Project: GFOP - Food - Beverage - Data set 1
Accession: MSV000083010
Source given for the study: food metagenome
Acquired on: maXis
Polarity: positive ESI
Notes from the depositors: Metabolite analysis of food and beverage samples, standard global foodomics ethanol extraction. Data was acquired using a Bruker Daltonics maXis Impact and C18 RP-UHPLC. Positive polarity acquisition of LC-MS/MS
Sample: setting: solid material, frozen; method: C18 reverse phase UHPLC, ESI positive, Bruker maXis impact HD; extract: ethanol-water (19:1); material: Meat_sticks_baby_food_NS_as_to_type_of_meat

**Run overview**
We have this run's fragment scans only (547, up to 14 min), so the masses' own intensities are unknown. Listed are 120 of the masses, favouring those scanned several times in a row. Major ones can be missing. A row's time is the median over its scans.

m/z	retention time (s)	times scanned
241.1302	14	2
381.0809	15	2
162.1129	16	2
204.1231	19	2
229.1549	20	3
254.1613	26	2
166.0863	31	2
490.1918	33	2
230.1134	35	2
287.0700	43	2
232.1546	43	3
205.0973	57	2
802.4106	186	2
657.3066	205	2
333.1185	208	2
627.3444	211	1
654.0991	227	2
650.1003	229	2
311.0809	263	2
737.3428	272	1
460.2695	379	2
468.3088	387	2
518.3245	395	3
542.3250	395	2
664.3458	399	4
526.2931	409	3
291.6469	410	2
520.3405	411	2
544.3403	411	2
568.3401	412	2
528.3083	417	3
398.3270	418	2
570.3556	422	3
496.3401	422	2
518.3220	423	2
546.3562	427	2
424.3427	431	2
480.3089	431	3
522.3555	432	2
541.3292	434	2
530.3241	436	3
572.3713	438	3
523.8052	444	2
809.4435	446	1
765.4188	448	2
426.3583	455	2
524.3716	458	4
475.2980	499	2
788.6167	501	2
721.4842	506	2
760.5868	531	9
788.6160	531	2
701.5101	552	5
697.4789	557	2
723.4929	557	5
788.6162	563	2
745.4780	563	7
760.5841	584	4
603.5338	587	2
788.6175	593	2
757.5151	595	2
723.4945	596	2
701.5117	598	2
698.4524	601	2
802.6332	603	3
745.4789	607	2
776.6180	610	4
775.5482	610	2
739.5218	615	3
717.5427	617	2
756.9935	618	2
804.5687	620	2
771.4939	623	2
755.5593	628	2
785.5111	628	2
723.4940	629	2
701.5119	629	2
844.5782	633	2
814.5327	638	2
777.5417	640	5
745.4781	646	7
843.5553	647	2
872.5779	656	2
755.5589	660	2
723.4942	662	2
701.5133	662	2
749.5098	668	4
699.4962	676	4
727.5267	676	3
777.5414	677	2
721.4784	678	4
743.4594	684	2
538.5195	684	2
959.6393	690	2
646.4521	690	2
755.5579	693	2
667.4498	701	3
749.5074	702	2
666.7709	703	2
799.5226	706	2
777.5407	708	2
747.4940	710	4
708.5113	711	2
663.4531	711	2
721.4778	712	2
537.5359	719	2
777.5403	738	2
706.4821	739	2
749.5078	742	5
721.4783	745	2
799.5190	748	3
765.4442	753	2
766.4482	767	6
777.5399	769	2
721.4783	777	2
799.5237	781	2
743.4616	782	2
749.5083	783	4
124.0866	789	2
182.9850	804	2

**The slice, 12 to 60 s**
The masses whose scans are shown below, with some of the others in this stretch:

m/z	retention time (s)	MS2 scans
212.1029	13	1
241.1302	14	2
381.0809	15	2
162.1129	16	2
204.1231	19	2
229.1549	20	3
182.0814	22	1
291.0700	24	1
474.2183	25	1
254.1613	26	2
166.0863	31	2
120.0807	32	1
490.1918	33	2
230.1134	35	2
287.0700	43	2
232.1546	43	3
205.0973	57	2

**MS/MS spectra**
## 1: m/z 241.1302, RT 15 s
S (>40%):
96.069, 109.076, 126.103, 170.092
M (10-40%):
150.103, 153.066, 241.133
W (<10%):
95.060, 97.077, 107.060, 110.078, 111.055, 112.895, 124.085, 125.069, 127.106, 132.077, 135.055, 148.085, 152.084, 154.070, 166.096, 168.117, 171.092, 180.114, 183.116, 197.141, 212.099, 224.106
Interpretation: Neutral formula C10H16N4O3 ([M+H]+); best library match Anserine, SMILES Cn1cncc1CC(N=C(O)CCN)C(=O)O.
Fragment ions:
  m/z 95.060 C5H7N2+ (piece *Cc1cncn1C)
  m/z 107.060 C6H7N2+
  m/z 109.076 C6H9N2+
  m/z 111.055 C5H7N2O+
  m/z 135.055 C7H7N2O+
  m/z 150.103 C8H12N3+ (loss of C2H5NO3)
  m/z 153.066 C7H9N2O2+ (piece *C(Cc1cncn1C)C(=O)O)
  m/z 170.092 C7H12N3O2+ (loss of C3H5NO)
  m/z 180.114 C9H14N3O+ (loss of CH3NO2)

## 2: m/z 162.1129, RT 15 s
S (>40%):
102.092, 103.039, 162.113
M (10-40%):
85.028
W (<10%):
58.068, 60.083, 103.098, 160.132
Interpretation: Composition C7H16NO3+; not identified further. Confidence 1.00.
Fragment ions:
  m/z 85.028 C4H5O2+
  m/z 102.092 C5H12NO+ (loss of C2H4O2)
  m/z 103.039 C4H7O3+ (loss of C3H9N)
  m/z 162.113 precursor

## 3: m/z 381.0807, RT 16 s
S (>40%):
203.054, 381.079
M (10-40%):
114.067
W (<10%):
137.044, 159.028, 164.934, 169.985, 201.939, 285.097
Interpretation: Composition C15H18NaO10+; not identified further. A better scan would help confirm this.

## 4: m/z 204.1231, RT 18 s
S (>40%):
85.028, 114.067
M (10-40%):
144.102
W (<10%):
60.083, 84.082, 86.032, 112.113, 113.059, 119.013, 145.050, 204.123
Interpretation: Composition C9H18NO4+; not identified further. Confidence 1.00.
Fragment ions:
  m/z 85.028 C4H5O2+
  m/z 112.113 C7H14N+ (loss of C2H4O4)
  m/z 144.102 C7H14NO2+ (loss of C2H4O2)
  m/z 145.050 C6H9O4+ (loss of C3H9N)
  m/z 204.123 precursor

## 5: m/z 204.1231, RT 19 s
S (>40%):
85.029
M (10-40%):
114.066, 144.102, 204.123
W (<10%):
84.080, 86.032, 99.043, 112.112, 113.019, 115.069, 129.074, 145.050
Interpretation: Composition C9H18NO4+; not identified further. Confidence 1.00.
Fragment ions:
  m/z 85.029 C4H5O2+
  m/z 144.102 C7H14NO2+ (loss of C2H4O2)
  m/z 145.050 C6H9O4+ (loss of C3H9N)
  m/z 204.123 precursor

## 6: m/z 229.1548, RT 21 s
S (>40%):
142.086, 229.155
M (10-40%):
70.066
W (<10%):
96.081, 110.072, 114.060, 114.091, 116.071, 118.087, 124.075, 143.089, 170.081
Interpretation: Tentatively Tmap, CC(C(=O)N1CCCC1C(=O)[O-])[N+](C)(C)C (C11H21N2O3, [M]+). Confidence 0.69.
Fragment ions:
  m/z 70.066 C4H8N+
  m/z 96.081 C6H10N+
  m/z 118.087 C5H12NO2+
  m/z 142.086 C7H12NO2+ (loss of C4H9NO)
  m/z 229.155 precursor
Possible structures (probability):
  Tmap, CC(C(=O)N1CCCC1C(=O)[O-])[N+](C)(C)C as [M]+: 69%
  C[N+](C)(C)CCC(=O)N1CCCC1C(=O)O as [M]+ (in silico): 3%
  other: 28%

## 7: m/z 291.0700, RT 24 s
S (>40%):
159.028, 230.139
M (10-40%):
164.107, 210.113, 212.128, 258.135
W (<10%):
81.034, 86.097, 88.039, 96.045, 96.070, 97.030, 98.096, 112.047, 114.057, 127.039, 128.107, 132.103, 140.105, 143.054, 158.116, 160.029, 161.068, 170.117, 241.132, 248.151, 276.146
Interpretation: Likely Inosine, O=c1nc[nH]c2c1ncn2C1OC(CO)C(O)C1O (C10H12N4O5, [M+Na]+). Confidence 0.75.
Fragment ions:
  m/z 127.039 C6H7O3+
  m/z 159.028 C5H4N4NaO+
  m/z 161.068 C7H10N2NaO+
Possible structures for C10H12N4O5 [M+Na]+ (probability):
  Inosine, O=c1nc[nH]c2c1ncn2C1OC(CO)C(O)C1O: 75%
  other: 25%

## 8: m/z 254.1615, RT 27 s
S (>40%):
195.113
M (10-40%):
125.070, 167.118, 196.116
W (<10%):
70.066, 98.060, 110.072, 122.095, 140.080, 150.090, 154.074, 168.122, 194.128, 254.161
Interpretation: Tentatively Verpacamide A, NC(N)=NCCCC1NC(=O)C2CCCN2C1=O or a related isomer (C11H19N5O2, [M+H]+). Confidence 0.68. Likely class: Carboxylic acids and derivatives.
Fragment ions:
  m/z 98.060 C5H8NO+
  m/z 125.070 C6H9N2O+
  m/z 167.118 C9H15N2O+ (loss of C2H5N3O)
  m/z 194.128 C10H16N3O+ (loss of CH4N2O)
  m/z 195.113 C10H15N2O2+ (loss of CH5N3)
  m/z 254.161 precursor

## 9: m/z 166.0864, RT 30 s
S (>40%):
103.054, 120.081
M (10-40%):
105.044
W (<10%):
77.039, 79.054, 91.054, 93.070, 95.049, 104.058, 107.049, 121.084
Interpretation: Neutral formula C9H11NO2 ([M+H]+); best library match Phenylalanine, SMILES NC(Cc1ccccc1)C(=O)O.
Fragment ions:
  m/z 79.054 C6H7+ (piece *c1ccccc1)
  m/z 91.054 C7H7+ benzyl/tropylium
  m/z 93.070 C7H9+ (piece *Cc1ccccc1)
  m/z 95.049 C6H7O+ (loss of C3H5NO)
  m/z 103.054 C8H7+ (loss of CH5NO2)
  m/z 120.081 C8H10N+ phenylalanine immonium

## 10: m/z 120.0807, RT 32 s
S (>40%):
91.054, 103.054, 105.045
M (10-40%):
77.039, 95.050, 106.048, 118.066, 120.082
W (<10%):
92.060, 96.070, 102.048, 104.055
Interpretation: Composition C8H10N+; not identified further. A better scan would help confirm this. Confidence 0.98.
Fragment ions:
  m/z 77.039 C6H5+ (loss of C2H5N)
  m/z 91.054 C7H7+ (loss of CH3N)
  m/z 103.054 C8H7+ (loss of NH3)

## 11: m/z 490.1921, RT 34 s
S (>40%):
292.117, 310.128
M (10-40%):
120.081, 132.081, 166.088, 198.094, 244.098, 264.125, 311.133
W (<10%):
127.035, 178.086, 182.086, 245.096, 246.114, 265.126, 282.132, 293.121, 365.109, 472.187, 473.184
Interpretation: C21H32NO12+; most likely C21H31NO12 as [M+H]+. No structure assigned. Confidence 0.99. Likely class: Carboxylic acids and derivatives.
Fragment ions:
  m/z 120.081 C8H10N+
  m/z 132.081 C9H10N+
  m/z 178.086 C10H12NO2+
  m/z 245.096 C18H13O+
  m/z 292.117 C15H18NO5+
  m/z 310.128 C15H20NO6+
Possible structures for C21H31NO12 [M+H]+ (probability):
  O=C(O)C(Cc1ccccc1)NCC1(O)OCC(O)C(OC2OC(CO)C(O)C(O)C2O)C1O: 24%
  O=C(O)C(Cc1ccccc1)NCC1(O)OC(CO)C(OC2OC(CO)C(O)C(O)C2O)C1O (in silico): 6%
  other: 70%

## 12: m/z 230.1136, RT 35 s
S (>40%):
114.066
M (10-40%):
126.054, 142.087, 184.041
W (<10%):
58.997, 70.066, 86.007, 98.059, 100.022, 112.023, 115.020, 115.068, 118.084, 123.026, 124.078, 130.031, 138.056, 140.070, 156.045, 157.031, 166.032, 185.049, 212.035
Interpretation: C9H16N3O4+; most likely C9H15N3O4 as [M+H]+. No structure assigned. Confidence 0.87.
Fragment ions:
  m/z 114.066 C4H8N3O+
  m/z 140.070 C7H10NO2+ (loss of C2H6N2O2)
  m/z 142.087 C7H12NO2+ (loss of C2H4N2O2)
Possible structures for C9H15N3O4 [M+H]+ (probability):
  NC1=NC(=O)N(C2CC(O)C(CO)O2)CC1: 12%
  other: 88%

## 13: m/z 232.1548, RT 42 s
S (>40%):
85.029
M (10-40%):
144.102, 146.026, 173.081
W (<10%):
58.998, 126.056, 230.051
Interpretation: Fragments are those of a acylcarnitine. Mass fits CAR 4:0, C11H21NO4, as [M+H]+.
Fragment ions:
  m/z 85.029 C4H5O2+
  m/z 144.102 C7H14NO2+ (loss of C4H8O2)
  m/z 173.081 C8H13O4+ (loss of C3H9N)

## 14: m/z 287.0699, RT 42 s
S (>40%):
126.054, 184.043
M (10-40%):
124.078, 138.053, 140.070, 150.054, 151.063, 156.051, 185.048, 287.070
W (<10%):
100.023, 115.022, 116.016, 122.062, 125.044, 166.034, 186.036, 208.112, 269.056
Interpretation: C11H15N2O5S+; most likely C11H14N2O5S as [M+H]+. No structure assigned. Confidence 0.98.
Fragment ions:
  m/z 115.022 C5H7OS+
  m/z 116.016 C4H6NOS+
  m/z 125.044 C3H9O5+
  m/z 126.054 C6H8NO2+
  m/z 140.070 C7H10NO2+
  m/z 150.054 C8H8NO2+
  m/z 151.063 C8H9NO2+•
  m/z 184.043 C8H10NO2S+
  m/z 287.070 precursor

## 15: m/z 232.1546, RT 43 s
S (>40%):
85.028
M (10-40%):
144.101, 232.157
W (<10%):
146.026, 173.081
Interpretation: Composition C11H22NO4+; not identified further. Confidence 1.00.
Fragment ions:
  m/z 85.028 C4H5O2+
  m/z 144.101 C7H14NO2+ (loss of C4H8O2)
  m/z 173.081 C8H13O4+ (loss of C3H9N)
  m/z 232.157 precursor

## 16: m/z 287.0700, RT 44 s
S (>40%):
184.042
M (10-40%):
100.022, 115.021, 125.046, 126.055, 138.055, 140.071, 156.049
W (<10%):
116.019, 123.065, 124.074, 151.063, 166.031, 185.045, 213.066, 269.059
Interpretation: C11H15N2O5S+; most likely C11H14N2O5S as [M+H]+. No structure assigned. Confidence 0.98. Likely class: Carboxylic acids and derivatives.
Fragment ions:
  m/z 100.022 C4H6NS+
  m/z 115.021 C5H7OS+
  m/z 123.065 C4H11O4+
  m/z 125.046 C6H7NO2+•
  m/z 126.055 C6H8NO2+
  m/z 138.055 C7H8NO2+
  m/z 140.071 C7H10NO2+
  m/z 166.031 C8H8NOS+
  m/z 184.042 C8H10NO2S+
  m/z 269.059 C11H13N2O4S+ (loss of H2O)

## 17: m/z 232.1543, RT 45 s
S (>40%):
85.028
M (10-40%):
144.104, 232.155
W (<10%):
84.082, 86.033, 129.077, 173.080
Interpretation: Composition C11H22NO4+; not identified further. Confidence 1.00.
Fragment ions:
  m/z 85.028 C4H5O2+
  m/z 173.080 C8H13O4+ (loss of C3H9N)
  m/z 232.155 precursor

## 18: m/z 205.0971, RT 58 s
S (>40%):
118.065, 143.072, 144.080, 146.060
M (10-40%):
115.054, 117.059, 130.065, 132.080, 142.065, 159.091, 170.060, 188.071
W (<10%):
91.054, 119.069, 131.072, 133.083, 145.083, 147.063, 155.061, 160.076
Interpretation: Tryptophan, C11H12N2O2, [M+H]+, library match (level 2). SMILES NC(Cc1c[nH]c2ccccc12)C(=O)O.
Fragment ions:
  m/z 91.054 C7H7+
  m/z 115.054 C9H7+ (loss of C2H6N2O2)
  m/z 118.065 C8H8N+ (piece *c1c[nH]c2ccccc12)
  m/z 130.065 C9H8N+ indolylmethyl (quinolinium)
  m/z 132.080 C9H10N+ (piece *Cc1c[nH]c2ccccc12)
  m/z 142.065 C10H8N+ (loss of CH5NO2)
  m/z 143.072 C10H9N+•
  m/z 144.080 C10H10N+ (loss of CH3NO2)
  m/z 146.060 C9H8NO+ (loss of C2H5NO)
  m/z 159.091 C10H11N2+ tryptophan immonium
  m/z 170.060 C11H8NO+ (loss of H2O + NH3)
  m/z 188.071 C11H10NO2+ (loss of NH3)

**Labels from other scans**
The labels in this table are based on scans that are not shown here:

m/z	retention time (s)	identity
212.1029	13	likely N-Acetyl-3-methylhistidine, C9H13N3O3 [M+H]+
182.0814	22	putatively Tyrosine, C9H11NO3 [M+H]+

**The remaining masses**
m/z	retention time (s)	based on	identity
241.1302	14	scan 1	putatively Anserine, C10H16N4O3 [M+H]+
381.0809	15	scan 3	probably C15H18NaO10+
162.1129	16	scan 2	C7H16NO3+
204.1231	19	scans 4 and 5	C9H18NO4+
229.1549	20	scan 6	tentatively Tmap, C11H21N2O3 [M]+
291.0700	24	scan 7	likely Inosine, C10H12N4O5 [M+Na]+
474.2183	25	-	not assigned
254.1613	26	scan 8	tentatively Verpacamide A or an isomer, C11H19N5O2 [M+H]+
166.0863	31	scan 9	putatively Phenylalanine, C9H11NO2 [M+H]+
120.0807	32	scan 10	probably C8H10N+
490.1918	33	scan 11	probably C21H31NO12 [M+H]+
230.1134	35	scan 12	probably C9H15N3O4 [M+H]+
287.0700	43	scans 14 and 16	probably C11H14N2O5S [M+H]+
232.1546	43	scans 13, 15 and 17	CAR 4:0, C11H21NO4 [M+H]+
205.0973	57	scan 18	putatively Tryptophan, C11H12N2O2 [M+H]+